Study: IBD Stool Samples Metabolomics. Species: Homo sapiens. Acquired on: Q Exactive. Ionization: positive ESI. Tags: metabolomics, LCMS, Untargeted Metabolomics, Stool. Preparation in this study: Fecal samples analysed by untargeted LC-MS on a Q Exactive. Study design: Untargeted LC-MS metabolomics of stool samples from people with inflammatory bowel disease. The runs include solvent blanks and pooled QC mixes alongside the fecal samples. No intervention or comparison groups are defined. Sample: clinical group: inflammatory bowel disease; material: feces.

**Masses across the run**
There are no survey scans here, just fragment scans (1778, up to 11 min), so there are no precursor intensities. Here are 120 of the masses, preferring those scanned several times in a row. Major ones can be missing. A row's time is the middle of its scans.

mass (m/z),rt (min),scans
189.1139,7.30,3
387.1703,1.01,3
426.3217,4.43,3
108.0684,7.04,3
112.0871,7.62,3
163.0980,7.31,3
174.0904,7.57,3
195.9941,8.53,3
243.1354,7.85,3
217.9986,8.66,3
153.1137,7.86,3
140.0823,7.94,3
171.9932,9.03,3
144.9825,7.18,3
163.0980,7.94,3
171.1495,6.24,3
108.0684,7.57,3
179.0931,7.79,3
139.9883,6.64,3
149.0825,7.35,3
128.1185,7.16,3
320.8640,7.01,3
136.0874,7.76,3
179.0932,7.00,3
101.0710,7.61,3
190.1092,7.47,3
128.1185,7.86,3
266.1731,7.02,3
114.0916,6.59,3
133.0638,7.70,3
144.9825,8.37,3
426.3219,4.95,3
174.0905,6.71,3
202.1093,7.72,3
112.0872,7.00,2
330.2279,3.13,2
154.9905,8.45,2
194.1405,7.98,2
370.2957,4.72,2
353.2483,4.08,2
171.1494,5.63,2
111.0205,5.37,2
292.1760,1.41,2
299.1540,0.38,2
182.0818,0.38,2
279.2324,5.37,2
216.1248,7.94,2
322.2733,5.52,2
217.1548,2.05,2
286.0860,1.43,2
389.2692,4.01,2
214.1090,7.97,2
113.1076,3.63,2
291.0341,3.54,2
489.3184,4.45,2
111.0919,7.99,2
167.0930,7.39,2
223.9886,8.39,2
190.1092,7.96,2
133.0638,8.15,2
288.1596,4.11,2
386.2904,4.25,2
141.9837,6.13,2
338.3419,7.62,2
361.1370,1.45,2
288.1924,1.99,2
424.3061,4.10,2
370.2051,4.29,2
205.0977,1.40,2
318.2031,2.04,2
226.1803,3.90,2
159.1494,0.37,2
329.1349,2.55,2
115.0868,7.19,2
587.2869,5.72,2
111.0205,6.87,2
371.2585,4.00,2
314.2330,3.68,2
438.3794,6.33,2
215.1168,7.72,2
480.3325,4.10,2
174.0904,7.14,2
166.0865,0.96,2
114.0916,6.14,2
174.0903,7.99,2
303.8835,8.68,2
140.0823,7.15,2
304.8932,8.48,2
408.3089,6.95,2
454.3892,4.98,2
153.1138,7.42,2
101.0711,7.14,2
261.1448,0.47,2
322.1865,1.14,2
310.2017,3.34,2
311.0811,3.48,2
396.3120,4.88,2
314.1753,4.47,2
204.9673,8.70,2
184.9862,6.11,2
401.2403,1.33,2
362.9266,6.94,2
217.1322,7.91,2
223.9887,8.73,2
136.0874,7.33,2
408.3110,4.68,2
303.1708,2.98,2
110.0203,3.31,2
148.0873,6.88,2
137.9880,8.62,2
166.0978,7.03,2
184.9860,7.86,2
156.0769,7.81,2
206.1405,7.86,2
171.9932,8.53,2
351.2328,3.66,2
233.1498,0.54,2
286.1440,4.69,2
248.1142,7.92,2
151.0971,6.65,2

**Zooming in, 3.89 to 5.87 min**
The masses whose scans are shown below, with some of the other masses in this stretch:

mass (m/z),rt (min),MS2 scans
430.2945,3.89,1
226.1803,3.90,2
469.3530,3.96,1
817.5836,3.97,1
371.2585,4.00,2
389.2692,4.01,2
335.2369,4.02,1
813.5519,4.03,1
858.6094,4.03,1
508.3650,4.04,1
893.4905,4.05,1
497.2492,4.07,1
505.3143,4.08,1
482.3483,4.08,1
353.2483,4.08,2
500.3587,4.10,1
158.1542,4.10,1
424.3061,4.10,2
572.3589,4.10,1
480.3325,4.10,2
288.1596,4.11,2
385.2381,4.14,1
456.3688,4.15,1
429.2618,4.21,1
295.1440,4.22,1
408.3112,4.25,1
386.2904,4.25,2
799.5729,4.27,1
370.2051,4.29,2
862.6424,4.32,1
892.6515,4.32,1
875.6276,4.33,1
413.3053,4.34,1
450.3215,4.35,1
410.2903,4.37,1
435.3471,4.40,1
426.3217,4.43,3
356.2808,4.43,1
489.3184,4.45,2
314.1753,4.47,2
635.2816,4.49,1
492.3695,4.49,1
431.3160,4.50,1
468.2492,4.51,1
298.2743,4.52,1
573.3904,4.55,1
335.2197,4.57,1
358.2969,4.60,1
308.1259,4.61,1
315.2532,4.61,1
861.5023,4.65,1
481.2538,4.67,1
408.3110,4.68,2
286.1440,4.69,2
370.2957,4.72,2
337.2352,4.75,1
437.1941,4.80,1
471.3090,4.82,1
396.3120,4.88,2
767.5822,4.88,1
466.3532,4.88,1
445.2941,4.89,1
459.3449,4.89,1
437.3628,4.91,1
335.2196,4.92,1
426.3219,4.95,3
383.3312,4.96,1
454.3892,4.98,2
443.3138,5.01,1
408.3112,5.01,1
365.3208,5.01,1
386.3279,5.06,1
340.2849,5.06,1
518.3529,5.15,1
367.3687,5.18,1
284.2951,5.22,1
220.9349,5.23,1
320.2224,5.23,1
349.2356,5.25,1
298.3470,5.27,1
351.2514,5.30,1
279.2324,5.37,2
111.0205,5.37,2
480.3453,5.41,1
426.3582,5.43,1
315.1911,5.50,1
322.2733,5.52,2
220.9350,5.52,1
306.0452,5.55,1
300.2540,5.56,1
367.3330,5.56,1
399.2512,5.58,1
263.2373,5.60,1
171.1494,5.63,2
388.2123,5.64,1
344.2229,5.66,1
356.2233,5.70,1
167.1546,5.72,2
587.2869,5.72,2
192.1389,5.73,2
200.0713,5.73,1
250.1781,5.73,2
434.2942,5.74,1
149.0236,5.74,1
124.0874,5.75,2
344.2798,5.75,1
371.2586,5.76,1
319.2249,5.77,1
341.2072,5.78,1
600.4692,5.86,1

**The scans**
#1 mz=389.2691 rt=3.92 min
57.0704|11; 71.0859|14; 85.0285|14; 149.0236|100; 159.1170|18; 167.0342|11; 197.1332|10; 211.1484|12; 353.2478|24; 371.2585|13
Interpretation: Composition C24H37O4+; not identified further.
Peaks:
  371.2585: C24H35O3+ (loss of H2O)
  353.2478: C24H33O2+ (loss of 2 H2O)
  211.1484: C16H19+
  197.1332: C15H17+
  167.0342: C8H7O4+
  159.1170: C12H15+
  149.0236: C8H5O3+
  85.0285: C4H5O2+
  71.0859: C5H11+
  57.0704: C4H9+

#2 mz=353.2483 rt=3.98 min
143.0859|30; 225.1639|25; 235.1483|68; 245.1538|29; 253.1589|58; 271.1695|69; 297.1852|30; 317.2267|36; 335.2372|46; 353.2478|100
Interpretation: Composition C24H33O2+; not identified further. Class: Steroids and steroid derivatives.
Peaks:
  353.2478: C24H33O2+ precursor
  335.2372: C24H31O+ (loss of H2O)
  317.2267: C24H29+ (loss of 2 H2O)
  297.1852: C20H25O2+ (loss of C4H8)
  271.1695: C18H23O2+ (loss of C6H10)
  253.1589: C18H21O+
  245.1538: C16H21O2+
  235.1483: C18H19+
  225.1639: C17H21+
  143.0859: C11H11+

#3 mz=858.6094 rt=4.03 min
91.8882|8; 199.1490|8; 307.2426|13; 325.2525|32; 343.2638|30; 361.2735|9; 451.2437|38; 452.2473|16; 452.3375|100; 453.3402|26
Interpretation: Composition C50H84NO10+; not identified further. This ion alone may not settle the call.
Peaks:
  452.3375: C26H46NO5+
  451.2437: C35H31+
  361.2735: C23H37O3+
  343.2638: C23H35O2+
  325.2525: C23H33O+
  307.2426: C23H31+
  199.1490: C15H19+

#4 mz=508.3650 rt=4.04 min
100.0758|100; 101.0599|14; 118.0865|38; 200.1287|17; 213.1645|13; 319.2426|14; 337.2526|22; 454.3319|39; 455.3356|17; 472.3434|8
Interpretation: [M+H]+ of C29H49NO6: Val-CA, CC(C)C(NC(=O)CCC(C)C1CCC2C3C(O)CC4CC(O)CCC4(C)C3CC(O)C12C)C(=O)O, or an isomer much like it. Class: Steroids and steroid derivatives.
Peaks:
  472.3434: C29H46NO4+ (loss of 2 H2O)
  454.3319: C29H44NO3+ (loss of 3 H2O)
  213.1645: C16H21+
  200.1287: C10H18NO3+
  118.0865: C5H12NO2+
  101.0599: C5H9O2+
  100.0758: C5H10NO+

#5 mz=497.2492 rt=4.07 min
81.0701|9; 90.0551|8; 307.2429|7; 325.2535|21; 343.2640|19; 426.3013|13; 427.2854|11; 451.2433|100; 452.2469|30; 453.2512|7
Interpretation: Precursor loses CH2O2 to 451.2433. Fragments with one fitting formula: 90.0551 C3H8NO2+, 81.0701 C6H9+.

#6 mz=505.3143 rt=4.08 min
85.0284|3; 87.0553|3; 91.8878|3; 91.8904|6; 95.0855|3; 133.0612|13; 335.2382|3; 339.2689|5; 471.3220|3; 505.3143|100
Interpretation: Composition C27H46NaO7+; not identified further. This ion alone may not settle the call.

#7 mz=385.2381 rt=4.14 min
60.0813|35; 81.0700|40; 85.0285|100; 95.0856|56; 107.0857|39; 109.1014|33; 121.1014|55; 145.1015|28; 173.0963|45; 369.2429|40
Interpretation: C24H33O4+; most likely C24H32O4 as [M+H]+. No structure assigned.
Peaks:
  173.0963: C12H13O+
  145.1015: C11H13+
  121.1014: C9H13+
  109.1014: C8H13+
  107.0857: C8H11+
  95.0856: C7H11+
  85.0285: C4H5O2+
  81.0700: C6H9+
Chance of each structure for C24H32O4 [M+H]+:
  Resibufogenin, CC12CCC(O)CC1CCC1C2CCC2(C)C(c3ccc(=O)oc3)CC3OC312 20%
  CC(CCC(=O)O)C1CCC2C3C=CC4=CC(=O)C5OC5C4(C)C3CCC12C 4%
  not listed 76%

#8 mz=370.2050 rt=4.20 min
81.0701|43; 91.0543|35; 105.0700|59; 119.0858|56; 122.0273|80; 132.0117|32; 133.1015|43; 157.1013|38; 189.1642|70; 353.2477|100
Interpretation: C19H32NO4S+; most likely C19H31NO4S as [M+H]+. No structure assigned.
Peaks:
  189.1642: C14H21+
  157.1013: C12H13+
  133.1015: C10H13+
  132.0117: C4H6NO2S+
  122.0273: C3H8NO2S+
  119.0858: C9H11+
  105.0700: C8H9+
  91.0543: C7H7+
  81.0701: C6H9+

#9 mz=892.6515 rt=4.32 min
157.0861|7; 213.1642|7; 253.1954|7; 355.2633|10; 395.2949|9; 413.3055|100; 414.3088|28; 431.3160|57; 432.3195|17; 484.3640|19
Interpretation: Fragments with one fitting formula: 157.0861 C8H13O3+.

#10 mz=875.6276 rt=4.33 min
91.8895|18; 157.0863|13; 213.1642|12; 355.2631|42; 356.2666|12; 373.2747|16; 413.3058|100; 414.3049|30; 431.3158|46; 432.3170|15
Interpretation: Fragments with one fitting formula: 157.0863 C8H13O3+.

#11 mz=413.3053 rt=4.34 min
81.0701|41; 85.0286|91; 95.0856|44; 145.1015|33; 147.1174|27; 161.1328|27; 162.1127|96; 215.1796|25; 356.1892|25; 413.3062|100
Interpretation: Best ion formula, uncertain: C27H41O3+.
Peaks:
  413.3062: C27H41O3+ precursor
  215.1796: C16H23+
  161.1328: C12H17+
  147.1174: C11H15+
  145.1015: C11H13+
  95.0856: C7H11+
  85.0286: C4H5O2+
  81.0701: C6H9+
Chance of each structure:
  Calcipotriol, C=C1C(=CC=C2CCCC3(C)C2CCC3C(C)C=CC(O)C2CC2)CC(O)CC1O as [M+H]+ 6%
  CC(CCCC(C)(O)C(=O)O)C1CCC2C3C(O)C=C4CC(O)CCC4(C)C3CCC12C as [M+H-2H2O]+ 6%
  CC(C=CCC(C)C1CCC2C3C(O)CC4CC(O)CCC4(C)C3CC(O)C12C)C(=O)O as [M+H-2H2O]+ 4%
  not listed 84%

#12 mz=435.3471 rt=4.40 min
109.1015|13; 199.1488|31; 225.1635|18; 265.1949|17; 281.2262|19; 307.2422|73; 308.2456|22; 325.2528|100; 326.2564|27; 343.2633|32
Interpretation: Best ion formula, uncertain: C27H47O4+. Some main peaks are unassigned, so the spectrum may be mixed.

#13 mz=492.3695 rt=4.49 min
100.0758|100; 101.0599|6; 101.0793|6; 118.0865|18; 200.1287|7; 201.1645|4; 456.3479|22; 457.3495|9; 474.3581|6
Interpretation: Likely Val-DCA, CC(C)C(NC(=O)CCC(C)C1CCC2C3CCC4CC(O)CCC4(C)C3CC(O)C12C)C(=O)O or a close isomer (C29H49NO5, [M+H]+). Class: Steroids and steroid derivatives.
Peaks:
  474.3581: C29H48NO4+ (loss of H2O)
  456.3479: C29H46NO3+ (loss of 2 H2O)
  201.1645: C15H21+
  200.1287: C10H18NO3+
  118.0865: C5H12NO2+
  101.0599: C5H9O2+
  100.0758: C5H10NO+

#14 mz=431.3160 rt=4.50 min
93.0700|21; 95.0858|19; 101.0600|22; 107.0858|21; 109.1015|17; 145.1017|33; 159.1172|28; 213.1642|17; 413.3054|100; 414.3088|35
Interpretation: C27H43O4+; most likely C27H46O6 as [M+H-2H2O]+. No structure assigned. Class: Steroids and steroid derivatives.
Peaks:
  413.3054: C27H41O3+ (loss of H2O)
  213.1642: C16H21+
  159.1172: C12H15+
  145.1017: C11H13+
  109.1015: C8H13+
  107.0858: C8H11+
  101.0600: C5H9O2+
  95.0858: C7H11+
  93.0700: C7H9+
Chance of each structure:
  CC(CCCC(C)(O)C(=O)O)C1CCC2C3C(O)CC4CC(O)CCC4(C)C3CC(O)C12C as [M+H-2H2O]+ 12%
  CC(=CCCC(C)C1CCC2C3C(O)CC4CC(O)CCC4(C)C3CC(O)C12C)C(=O)O as [M+H-H2O]+ 4%
  CC(CCC(O)C(C)C(=O)O)C1CCC2C3C(O)CC4CC(O)CCC4(C)C3CC(O)C12C as [M+H-2H2O]+ 3%
  not listed 81%

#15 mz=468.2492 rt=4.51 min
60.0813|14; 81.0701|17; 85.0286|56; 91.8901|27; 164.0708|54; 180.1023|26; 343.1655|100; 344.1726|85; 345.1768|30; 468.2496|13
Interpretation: Fragments with one fitting formula: 85.0286 C4H5O2+, 81.0701 C6H9+, 60.0813 C3H10N+. Possible markers: 85.0286 (the acylcarnitine marker).

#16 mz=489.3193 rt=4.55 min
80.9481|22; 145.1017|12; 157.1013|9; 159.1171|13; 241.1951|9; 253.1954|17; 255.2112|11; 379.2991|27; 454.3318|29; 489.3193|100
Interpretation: C27H46NaO6+; most likely C27H46O6 as [M+Na]+. No structure assigned. Class: Steroids and steroid derivatives. This ion alone may not settle the call.
Peaks:
  489.3193: C27H46NaO6+ precursor
  379.2991: C25H40NaO+
  255.2112: C19H27+
  253.1954: C19H25+
  241.1951: C18H25+
  159.1171: C12H15+
  157.1013: C12H13+
  145.1017: C11H13+

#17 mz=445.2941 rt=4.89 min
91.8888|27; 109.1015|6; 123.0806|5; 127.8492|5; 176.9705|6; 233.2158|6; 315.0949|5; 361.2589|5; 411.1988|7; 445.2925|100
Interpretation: Fragments with one fitting formula: 123.0806 C8H11O+, 109.1015 C8H13+.

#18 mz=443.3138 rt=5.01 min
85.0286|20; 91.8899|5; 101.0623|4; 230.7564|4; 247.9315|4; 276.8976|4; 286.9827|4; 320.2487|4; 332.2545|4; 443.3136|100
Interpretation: Best ion formula, uncertain: C26H44NaO4+. This ion alone may not settle the call.

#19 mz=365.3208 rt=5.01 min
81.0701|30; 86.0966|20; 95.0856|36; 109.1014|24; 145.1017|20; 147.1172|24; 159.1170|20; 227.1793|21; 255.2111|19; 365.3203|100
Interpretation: Fragments with one fitting formula: 159.1170 C12H15+, 147.1172 C11H15+, 145.1017 C11H13+, 109.1014 C8H13+, 95.0856 C7H11+, 86.0966 C5H12N+, 81.0701 C6H9+. Possible markers: 86.0966 (leucine or isoleucine immonium).

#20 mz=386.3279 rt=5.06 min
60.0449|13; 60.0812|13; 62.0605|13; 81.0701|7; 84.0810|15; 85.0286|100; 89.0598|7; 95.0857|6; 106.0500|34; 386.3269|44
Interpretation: Best ion formula, uncertain: C22H44NO4+. A better scan would help confirm this.
Peaks:
  386.3269: C22H44NO4+ precursor
  106.0500: C3H8NO3+
  95.0857: C7H11+
  85.0286: C4H5O2+
  84.0810: C5H10N+
  81.0701: C6H9+
  62.0605: C2H8NO+
  60.0812: C3H10N+
  60.0449: C2H6NO+

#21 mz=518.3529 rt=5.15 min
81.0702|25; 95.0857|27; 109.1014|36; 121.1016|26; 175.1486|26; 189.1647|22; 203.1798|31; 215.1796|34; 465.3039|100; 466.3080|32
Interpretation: Best ion formula, uncertain: C27H52NO6S+. Class: Steroids and steroid derivatives.
Peaks:
  465.3039: C27H45O4S+ (loss of 2 H2O + NH3)
  215.1796: C16H23+
  203.1798: C15H23+
  189.1647: C14H21+
  175.1486: C13H19+
  121.1016: C9H13+
  109.1014: C8H13+
  95.0857: C7H11+
  81.0702: C6H9+
Chance of each structure for C27H48O6S [M+NH4]+:
  CC(CCCC(C)C1CCC2C3C(O)CC4CC(O)CCC4(C)C3CCC12C)COS(=O)(=O)O (in silico) 11%
  not listed 89%

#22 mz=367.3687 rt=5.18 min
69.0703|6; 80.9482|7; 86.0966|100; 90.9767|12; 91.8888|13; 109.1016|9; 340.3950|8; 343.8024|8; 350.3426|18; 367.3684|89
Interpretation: Tentatively the lipid FA 18:1 amide of cadaverine (C23H46N2O, [M+H]+).
Peaks:
  367.3684: C23H47N2O+ precursor
  350.3426: C23H44NO+ (loss of NH3)
  109.1016: C8H13+
  86.0966: C5H12N+
  69.0703: C5H9+

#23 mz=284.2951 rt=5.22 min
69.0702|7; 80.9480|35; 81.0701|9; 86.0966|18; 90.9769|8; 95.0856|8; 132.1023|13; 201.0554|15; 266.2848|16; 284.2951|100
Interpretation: Composition C18H38NO+; not identified further.
Peaks:
  284.2951: C18H38NO+ precursor
  266.2848: C18H36N+ (loss of H2O)
  95.0856: C7H11+
  86.0966: C5H12N+
  81.0701: C6H9+
  69.0702: C5H9+
Chance of each structure for C18H37NO [M+H]+:
  18-aminooctadec-9-en-7-ol, CCCCCCC(O)CC=CCCCCCCCCN 10%
  1-deoxy-3-dehydrosphinganine, CCCCCCCCCCCCCCCC(=O)C(C)N 3%
  not listed 87%

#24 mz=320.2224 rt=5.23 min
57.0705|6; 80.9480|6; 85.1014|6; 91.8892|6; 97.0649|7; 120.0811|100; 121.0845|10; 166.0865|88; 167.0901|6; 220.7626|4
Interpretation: [M+H]+ of C19H29NO3, probably Phe-C10:0, CCCCCCCCCC(=O)NC(Cc1ccccc1)C(=O)O. Class: Carboxylic acids and derivatives.
Peaks:
  166.0865: C9H12NO2+
  120.0811: C8H10N+ phenylalanine immonium
  97.0649: C6H9O+
  85.1014: C6H13+
  57.0705: C4H9+
Chance of each structure for C19H29NO3 [M+H]+:
  Phe-C10:0, CCCCCCCCCC(=O)NC(Cc1ccccc1)C(=O)O 76%
  not listed 24%

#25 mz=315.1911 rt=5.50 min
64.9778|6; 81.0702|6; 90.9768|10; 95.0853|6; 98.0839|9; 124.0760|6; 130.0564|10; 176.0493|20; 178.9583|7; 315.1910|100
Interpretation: Fragments with one fitting formula: 124.0760 C7H10NO+, 95.0853 C7H11+, 81.0702 C6H9+.

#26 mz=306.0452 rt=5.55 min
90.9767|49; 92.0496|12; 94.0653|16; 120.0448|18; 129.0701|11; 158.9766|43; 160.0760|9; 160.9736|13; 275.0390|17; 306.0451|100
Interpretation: C16H14Cl2NO+; most likely C16H13Cl2NO as [M+H]+. No structure assigned. A better scan would help confirm this.
Peaks:
  306.0451: C16H14Cl2NO+ precursor
  160.0760: C10H10NO+
  158.9766: C7H5Cl2+
  129.0701: C10H9+
  120.0448: C7H6NO+
  94.0653: C6H8N+
  92.0496: C6H6N+

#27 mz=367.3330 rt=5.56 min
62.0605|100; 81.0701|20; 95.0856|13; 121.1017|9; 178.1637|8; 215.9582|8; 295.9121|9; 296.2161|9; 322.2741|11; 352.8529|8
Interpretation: Best ion formula, uncertain: C22H43N2O2+. A better scan would help confirm this.
Peaks:
  322.2741: C20H36NO2+ (loss of C2H7N)
  121.1017: C9H13+
  95.0856: C7H11+
  81.0701: C6H9+
  62.0605: C2H8NO+

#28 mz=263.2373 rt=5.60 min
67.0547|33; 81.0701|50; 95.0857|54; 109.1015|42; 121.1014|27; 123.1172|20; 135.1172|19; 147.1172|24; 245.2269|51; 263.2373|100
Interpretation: Composition C18H31O+; not identified further. Class: Fatty Acyls.
Peaks:
  263.2373: C18H31O+ precursor
  245.2269: C18H29+ (loss of H2O)
  147.1172: C11H15+
  135.1172: C10H15+
  123.1172: C9H15+
  121.1014: C9H13+
  109.1015: C8H13+
  95.0857: C7H11+
  81.0701: C6H9+
  67.0547: C5H7+

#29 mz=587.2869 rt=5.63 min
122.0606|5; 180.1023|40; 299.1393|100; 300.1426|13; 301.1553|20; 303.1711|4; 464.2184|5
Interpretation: C33H39N4O6+; most likely C33H38N4O6 as [M+H]+. No structure assigned. Class: Tetrapyrroles and derivatives.
Peaks:
  464.2184: C26H30N3O5+
  303.1711: C17H23N2O3+
  301.1553: C17H21N2O3+
  299.1393: C17H19N2O3+
  180.1023: C10H14NO2+
  122.0606: C7H8NO+
Chance of each structure for C33H38N4O6 [M+H]+:
  C=CC1=C(C)C(=Cc2[nH]c(Cc3[nH]c(CC4NC(=O)C(C)=C4C=C)c(C)c3CCC(=O)O)c(CCC(=O)O)c2C)NC1=O 44%
  not listed 56%

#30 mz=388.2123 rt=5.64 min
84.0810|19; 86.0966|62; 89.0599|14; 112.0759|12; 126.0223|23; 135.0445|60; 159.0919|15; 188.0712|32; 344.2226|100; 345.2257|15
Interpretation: C22H30NO5+; most likely C22H29NO5 as [M+H]+. No structure assigned. Class: Benzodioxoles.
Peaks:
  344.2226: C21H30NO3+ (loss of CO2)
  188.0712: C11H10NO2+
  135.0445: C8H7O2+
  112.0759: C6H10NO+
  86.0966: C5H12N+
  84.0810: C5H10N+

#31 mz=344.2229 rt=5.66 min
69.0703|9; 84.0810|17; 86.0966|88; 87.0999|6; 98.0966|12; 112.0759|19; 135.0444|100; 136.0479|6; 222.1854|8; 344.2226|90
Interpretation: Composition C21H30NO3+; not identified further. Class: Benzodioxoles. May be an in-source fragment.
Peaks:
  344.2226: C21H30NO3+ precursor
  222.1854: C14H24NO+
  135.0444: C8H7O2+
  112.0759: C6H10NO+
  98.0966: C6H12N+
  86.0966: C5H12N+
  84.0810: C5H10N+
  69.0703: C5H9+

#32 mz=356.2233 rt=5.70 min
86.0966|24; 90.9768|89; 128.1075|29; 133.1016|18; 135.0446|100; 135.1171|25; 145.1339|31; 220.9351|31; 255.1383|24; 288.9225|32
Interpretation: Composition C22H30NO3+; not identified further. Class: Benzodioxoles. A better scan would help confirm this.
Peaks:
  255.1383: C17H19O2+
  135.1171: C10H15+
  135.0446: C8H7O2+
  133.1016: C10H13+
  128.1075: C7H14NO+
  86.0966: C5H12N+

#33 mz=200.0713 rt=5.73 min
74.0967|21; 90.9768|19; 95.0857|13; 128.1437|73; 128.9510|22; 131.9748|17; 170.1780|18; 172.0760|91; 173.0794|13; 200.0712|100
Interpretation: Precursor loses CO to 172.0760.

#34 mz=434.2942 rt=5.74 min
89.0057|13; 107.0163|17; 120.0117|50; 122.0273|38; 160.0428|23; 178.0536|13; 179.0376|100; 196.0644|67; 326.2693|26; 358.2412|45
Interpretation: [M+H]+ of C22H43NO5S; a weak lead is CCCCCCCCCCCCCCCC(=O)NC(CSCC(O)CO)C(=O)O or something close to it. Class: Carboxylic acids and derivatives.
Peaks:
  358.2412: C19H36NO3S+ (loss of C3H8O2)
  326.2693: C19H36NO3+
  196.0644: C6H14NO4S+
  179.0376: C6H11O4S+
  178.0536: C6H12NO3S+
  160.0428: C6H10NO2S+
  122.0273: C3H8NO2S+
  120.0117: C3H6NO2S+
  107.0163: C3H7O2S+
  89.0057: C3H5OS+

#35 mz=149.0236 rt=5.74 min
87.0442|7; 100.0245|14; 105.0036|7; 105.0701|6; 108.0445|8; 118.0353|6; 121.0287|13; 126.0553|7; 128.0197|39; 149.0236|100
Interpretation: Composition C8H5O3+; not identified further. A better scan would help confirm this.

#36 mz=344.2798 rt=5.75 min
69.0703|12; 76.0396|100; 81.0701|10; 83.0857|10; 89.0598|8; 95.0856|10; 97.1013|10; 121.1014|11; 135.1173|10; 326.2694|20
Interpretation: Composition C19H38NO4+; not identified further. Class: Carboxylic acids and derivatives.
Peaks:
  326.2694: C19H36NO3+ (loss of H2O)
  135.1173: C10H15+
  121.1014: C9H13+
  97.1013: C7H13+
  95.0856: C7H11+
  83.0857: C6H11+
  81.0701: C6H9+
  76.0396: C2H6NO2+
  69.0703: C5H9+

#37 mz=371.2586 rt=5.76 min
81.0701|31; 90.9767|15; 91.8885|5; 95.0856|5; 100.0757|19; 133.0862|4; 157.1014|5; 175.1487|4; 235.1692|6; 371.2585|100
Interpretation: Best ion formula, uncertain: C24H35O3+.
Peaks:
  371.2585: C24H35O3+ precursor
  235.1692: C15H23O2+
  175.1487: C13H19+
  157.1014: C12H13+
  95.0856: C7H11+
  81.0701: C6H9+
Chance of each structure:
  3-oxochola-4,6-dien-24-oate, CC(CCC(=O)O)C1CCC2C3C=CC4=CC(=O)CCC4(C)C3CCC12C as [M+H]+ 13%
  CC(CCC(=O)O)C1CCC2C3C(=O)C=C4C=CCCC4(C)C3CCC12C as [M+H]+ (in silico) 6%
  CC12CCC(O)CC1=CC(=O)C1C2CCC2(C)C1CC(O)C2C1=CCCC1 as [M+H]+ 4%
  3beta-Hydroxy-7-oxochol-5-en-24-oic Acid, CC(CCC(=O)O)C1CCC2C3C(=O)C=C4CC(O)CCC4(C)C3CCC12C as [M+H-H2O]+ 4%
  not listed 73%

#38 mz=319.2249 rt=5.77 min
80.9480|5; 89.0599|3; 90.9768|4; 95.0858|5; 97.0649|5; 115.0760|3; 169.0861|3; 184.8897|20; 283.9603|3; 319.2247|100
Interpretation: Composition C18H32NaO3+; not identified further. This ion alone may not settle the call.

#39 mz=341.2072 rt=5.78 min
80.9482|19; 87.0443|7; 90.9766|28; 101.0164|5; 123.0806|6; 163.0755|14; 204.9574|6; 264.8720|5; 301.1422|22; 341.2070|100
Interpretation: Fragments with one fitting formula: 123.0806 C8H11O+, 87.0443 C4H7O2+.

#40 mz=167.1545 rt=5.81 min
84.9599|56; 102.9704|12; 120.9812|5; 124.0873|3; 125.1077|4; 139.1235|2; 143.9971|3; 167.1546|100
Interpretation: Best ion formula, uncertain: C10H19N2+. This spectrum alone may not be enough to confirm it.

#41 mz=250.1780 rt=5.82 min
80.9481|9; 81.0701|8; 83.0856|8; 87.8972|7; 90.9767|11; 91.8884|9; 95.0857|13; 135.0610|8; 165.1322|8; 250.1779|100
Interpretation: Composition C13H25NNaO2+; not identified further. This ion alone may not settle the call.

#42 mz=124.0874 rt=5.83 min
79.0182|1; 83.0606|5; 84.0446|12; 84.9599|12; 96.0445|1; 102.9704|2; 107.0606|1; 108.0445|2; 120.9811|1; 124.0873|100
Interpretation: Best ion formula, uncertain: C6H10N3+. This spectrum alone may not be enough to confirm it.

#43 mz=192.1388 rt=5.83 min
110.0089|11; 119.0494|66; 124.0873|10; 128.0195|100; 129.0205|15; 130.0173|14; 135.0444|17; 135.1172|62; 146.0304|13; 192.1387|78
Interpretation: Best ion formula, uncertain: C12H18NO+.

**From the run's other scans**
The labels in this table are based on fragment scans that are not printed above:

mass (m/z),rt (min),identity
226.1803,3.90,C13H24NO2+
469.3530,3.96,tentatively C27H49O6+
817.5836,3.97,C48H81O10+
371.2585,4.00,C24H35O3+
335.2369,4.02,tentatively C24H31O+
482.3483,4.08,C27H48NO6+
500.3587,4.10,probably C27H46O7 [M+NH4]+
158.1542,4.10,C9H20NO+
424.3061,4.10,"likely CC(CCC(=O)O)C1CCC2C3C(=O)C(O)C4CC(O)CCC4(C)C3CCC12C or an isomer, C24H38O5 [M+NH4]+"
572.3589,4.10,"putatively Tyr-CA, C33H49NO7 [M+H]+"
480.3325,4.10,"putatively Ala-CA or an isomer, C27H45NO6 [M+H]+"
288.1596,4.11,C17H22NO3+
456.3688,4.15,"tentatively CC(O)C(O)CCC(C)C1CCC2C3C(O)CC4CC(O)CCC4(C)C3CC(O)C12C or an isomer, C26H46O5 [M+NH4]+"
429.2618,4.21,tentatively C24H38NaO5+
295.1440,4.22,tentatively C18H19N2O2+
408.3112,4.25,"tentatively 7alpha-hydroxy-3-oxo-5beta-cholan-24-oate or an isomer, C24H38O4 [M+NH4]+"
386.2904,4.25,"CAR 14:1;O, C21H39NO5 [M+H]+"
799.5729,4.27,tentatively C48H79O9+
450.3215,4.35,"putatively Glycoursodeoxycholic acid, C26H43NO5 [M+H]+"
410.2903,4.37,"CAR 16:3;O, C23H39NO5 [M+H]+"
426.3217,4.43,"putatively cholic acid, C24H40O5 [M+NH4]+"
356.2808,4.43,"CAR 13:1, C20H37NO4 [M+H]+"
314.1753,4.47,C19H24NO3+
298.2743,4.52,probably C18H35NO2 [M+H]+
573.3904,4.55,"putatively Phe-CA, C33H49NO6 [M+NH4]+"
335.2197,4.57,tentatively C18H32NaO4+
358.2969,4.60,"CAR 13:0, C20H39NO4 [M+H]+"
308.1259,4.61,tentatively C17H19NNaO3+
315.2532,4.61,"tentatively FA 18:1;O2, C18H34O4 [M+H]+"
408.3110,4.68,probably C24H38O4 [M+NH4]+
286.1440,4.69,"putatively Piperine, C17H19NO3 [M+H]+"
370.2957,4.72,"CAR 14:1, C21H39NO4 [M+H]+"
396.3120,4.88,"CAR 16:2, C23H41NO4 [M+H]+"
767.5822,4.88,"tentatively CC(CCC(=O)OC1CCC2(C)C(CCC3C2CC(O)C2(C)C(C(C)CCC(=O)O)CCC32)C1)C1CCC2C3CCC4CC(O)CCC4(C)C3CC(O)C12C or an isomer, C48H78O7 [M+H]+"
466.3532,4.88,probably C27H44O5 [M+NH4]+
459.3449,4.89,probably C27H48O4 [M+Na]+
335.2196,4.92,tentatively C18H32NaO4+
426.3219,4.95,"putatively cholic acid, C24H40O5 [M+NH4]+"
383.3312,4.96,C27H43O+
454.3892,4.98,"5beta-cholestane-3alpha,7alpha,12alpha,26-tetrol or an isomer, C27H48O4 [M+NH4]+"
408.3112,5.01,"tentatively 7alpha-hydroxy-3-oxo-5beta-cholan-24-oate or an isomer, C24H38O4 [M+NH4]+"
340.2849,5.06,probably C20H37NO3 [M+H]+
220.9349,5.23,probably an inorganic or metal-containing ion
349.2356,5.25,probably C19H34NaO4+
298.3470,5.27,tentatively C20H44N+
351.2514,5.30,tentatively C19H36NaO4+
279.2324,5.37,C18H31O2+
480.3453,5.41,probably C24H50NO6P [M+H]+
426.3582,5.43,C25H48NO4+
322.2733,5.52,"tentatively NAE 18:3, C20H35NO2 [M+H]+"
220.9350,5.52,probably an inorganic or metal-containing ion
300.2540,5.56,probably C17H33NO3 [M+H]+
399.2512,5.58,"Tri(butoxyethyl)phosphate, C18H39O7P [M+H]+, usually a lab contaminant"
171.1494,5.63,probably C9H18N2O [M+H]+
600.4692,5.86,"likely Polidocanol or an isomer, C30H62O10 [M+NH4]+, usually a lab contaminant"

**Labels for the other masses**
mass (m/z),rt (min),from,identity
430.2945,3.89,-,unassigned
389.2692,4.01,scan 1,C24H37O4+
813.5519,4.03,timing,probably [2M+H]+ of the molecule that gives 424.3061 (C24H38O5)
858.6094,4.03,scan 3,probably C50H84NO10+
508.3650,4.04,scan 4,"Val-CA or an isomer, C29H49NO6 [M+H]+"
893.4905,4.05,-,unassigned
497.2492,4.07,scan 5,unassigned
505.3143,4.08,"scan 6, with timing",probably [M+Na]+ of the molecule that gives 500.3587 (C27H46O7)
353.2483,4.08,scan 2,C24H33O2+
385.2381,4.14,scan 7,probably C24H32O4 [M+H]+
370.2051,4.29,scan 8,probably C19H31NO4S [M+H]+
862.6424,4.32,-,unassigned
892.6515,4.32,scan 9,unassigned
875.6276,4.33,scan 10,unassigned
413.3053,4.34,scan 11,tentatively C27H41O3+
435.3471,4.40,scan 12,tentatively C27H47O4+ (the spectrum may be mixed)
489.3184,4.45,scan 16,probably C27H46O6 [M+Na]+
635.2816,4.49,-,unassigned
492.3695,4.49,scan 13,"likely Val-DCA or an isomer, C29H49NO5 [M+H]+"
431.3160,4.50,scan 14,probably C27H46O6 [M+H-2H2O]+
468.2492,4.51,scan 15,unassigned
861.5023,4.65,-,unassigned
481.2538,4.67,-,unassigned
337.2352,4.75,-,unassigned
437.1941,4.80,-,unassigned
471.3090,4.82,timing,probably [M+Na]+ of the molecule that gives 466.3532 (C27H44O5)
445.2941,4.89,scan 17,unassigned
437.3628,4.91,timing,probably [M+H]+ of the molecule that gives 454.3892 (C27H48O4)
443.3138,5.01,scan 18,tentatively C26H44NaO4+
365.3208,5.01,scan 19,unassigned
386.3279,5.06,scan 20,tentatively C22H44NO4+
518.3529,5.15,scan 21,tentatively C27H52NO6S+
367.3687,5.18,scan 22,"tentatively FA 18:1 amide of cadaverine, C23H46N2O [M+H]+"
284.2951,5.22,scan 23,C18H38NO+
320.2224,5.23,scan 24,"likely Phe-C10:0, C19H29NO3 [M+H]+"
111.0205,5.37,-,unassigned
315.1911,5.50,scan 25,unassigned
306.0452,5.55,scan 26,probably C16H13Cl2NO [M+H]+
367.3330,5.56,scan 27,tentatively C22H43N2O2+
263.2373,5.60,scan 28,C18H31O+
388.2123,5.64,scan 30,probably C22H29NO5 [M+H]+
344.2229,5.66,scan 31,C21H30NO3+
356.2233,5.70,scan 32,probably C22H30NO3+
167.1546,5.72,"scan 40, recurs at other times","tentatively C10H19N2+ (perhaps background, or a peak's tail)"
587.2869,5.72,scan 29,probably C33H38N4O6 [M+H]+
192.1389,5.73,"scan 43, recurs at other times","tentatively C12H18NO+ (perhaps background, or a peak's tail)"
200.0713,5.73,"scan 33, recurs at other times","unassigned (perhaps background, or a peak's tail)"
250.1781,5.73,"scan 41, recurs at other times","probably C13H25NNaO2+ (perhaps background, or a peak's tail)"
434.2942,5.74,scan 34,"tentatively CCCCCCCCCCCCCCCC(=O)NC(CSCC(O)CO)C(=O)O or an isomer, C22H43NO5S [M+H]+"
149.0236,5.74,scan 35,probably C8H5O3+
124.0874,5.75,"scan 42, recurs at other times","tentatively C6H10N3+ (perhaps background, or a peak's tail)"
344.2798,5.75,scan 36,C19H38NO4+
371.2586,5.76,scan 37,tentatively C24H35O3+
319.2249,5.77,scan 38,probably C18H32NaO3+
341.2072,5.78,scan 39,unassigned

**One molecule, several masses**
- At 4.10 min, 2 masses probably come from one molecule, C27H46O7: 500.3587 [M+NH4]+ and 505.3143 [M+Na]+.
- At 4.10 min, 2 masses probably come from one molecule, likely CC(CCC(=O)O)C1CCC2C3C(=O)C(O)C4CC(O)CCC4(C)C3CCC12C or an isomer (C24H38O5): 424.3061 [M+NH4]+ and 813.5519 [2M+H]+.
- At 4.88 min, 2 masses probably come from one molecule, C27H44O5: 466.3532 [M+NH4]+ and 471.3090 [M+Na]+.
- At 4.98 min, 2 masses probably come from one molecule, 5beta-cholestane-3alpha,7alpha,12alpha,26-tetrol or an isomer (C27H48O4): 454.3892 [M+NH4]+ and 437.3628 [M+H]+.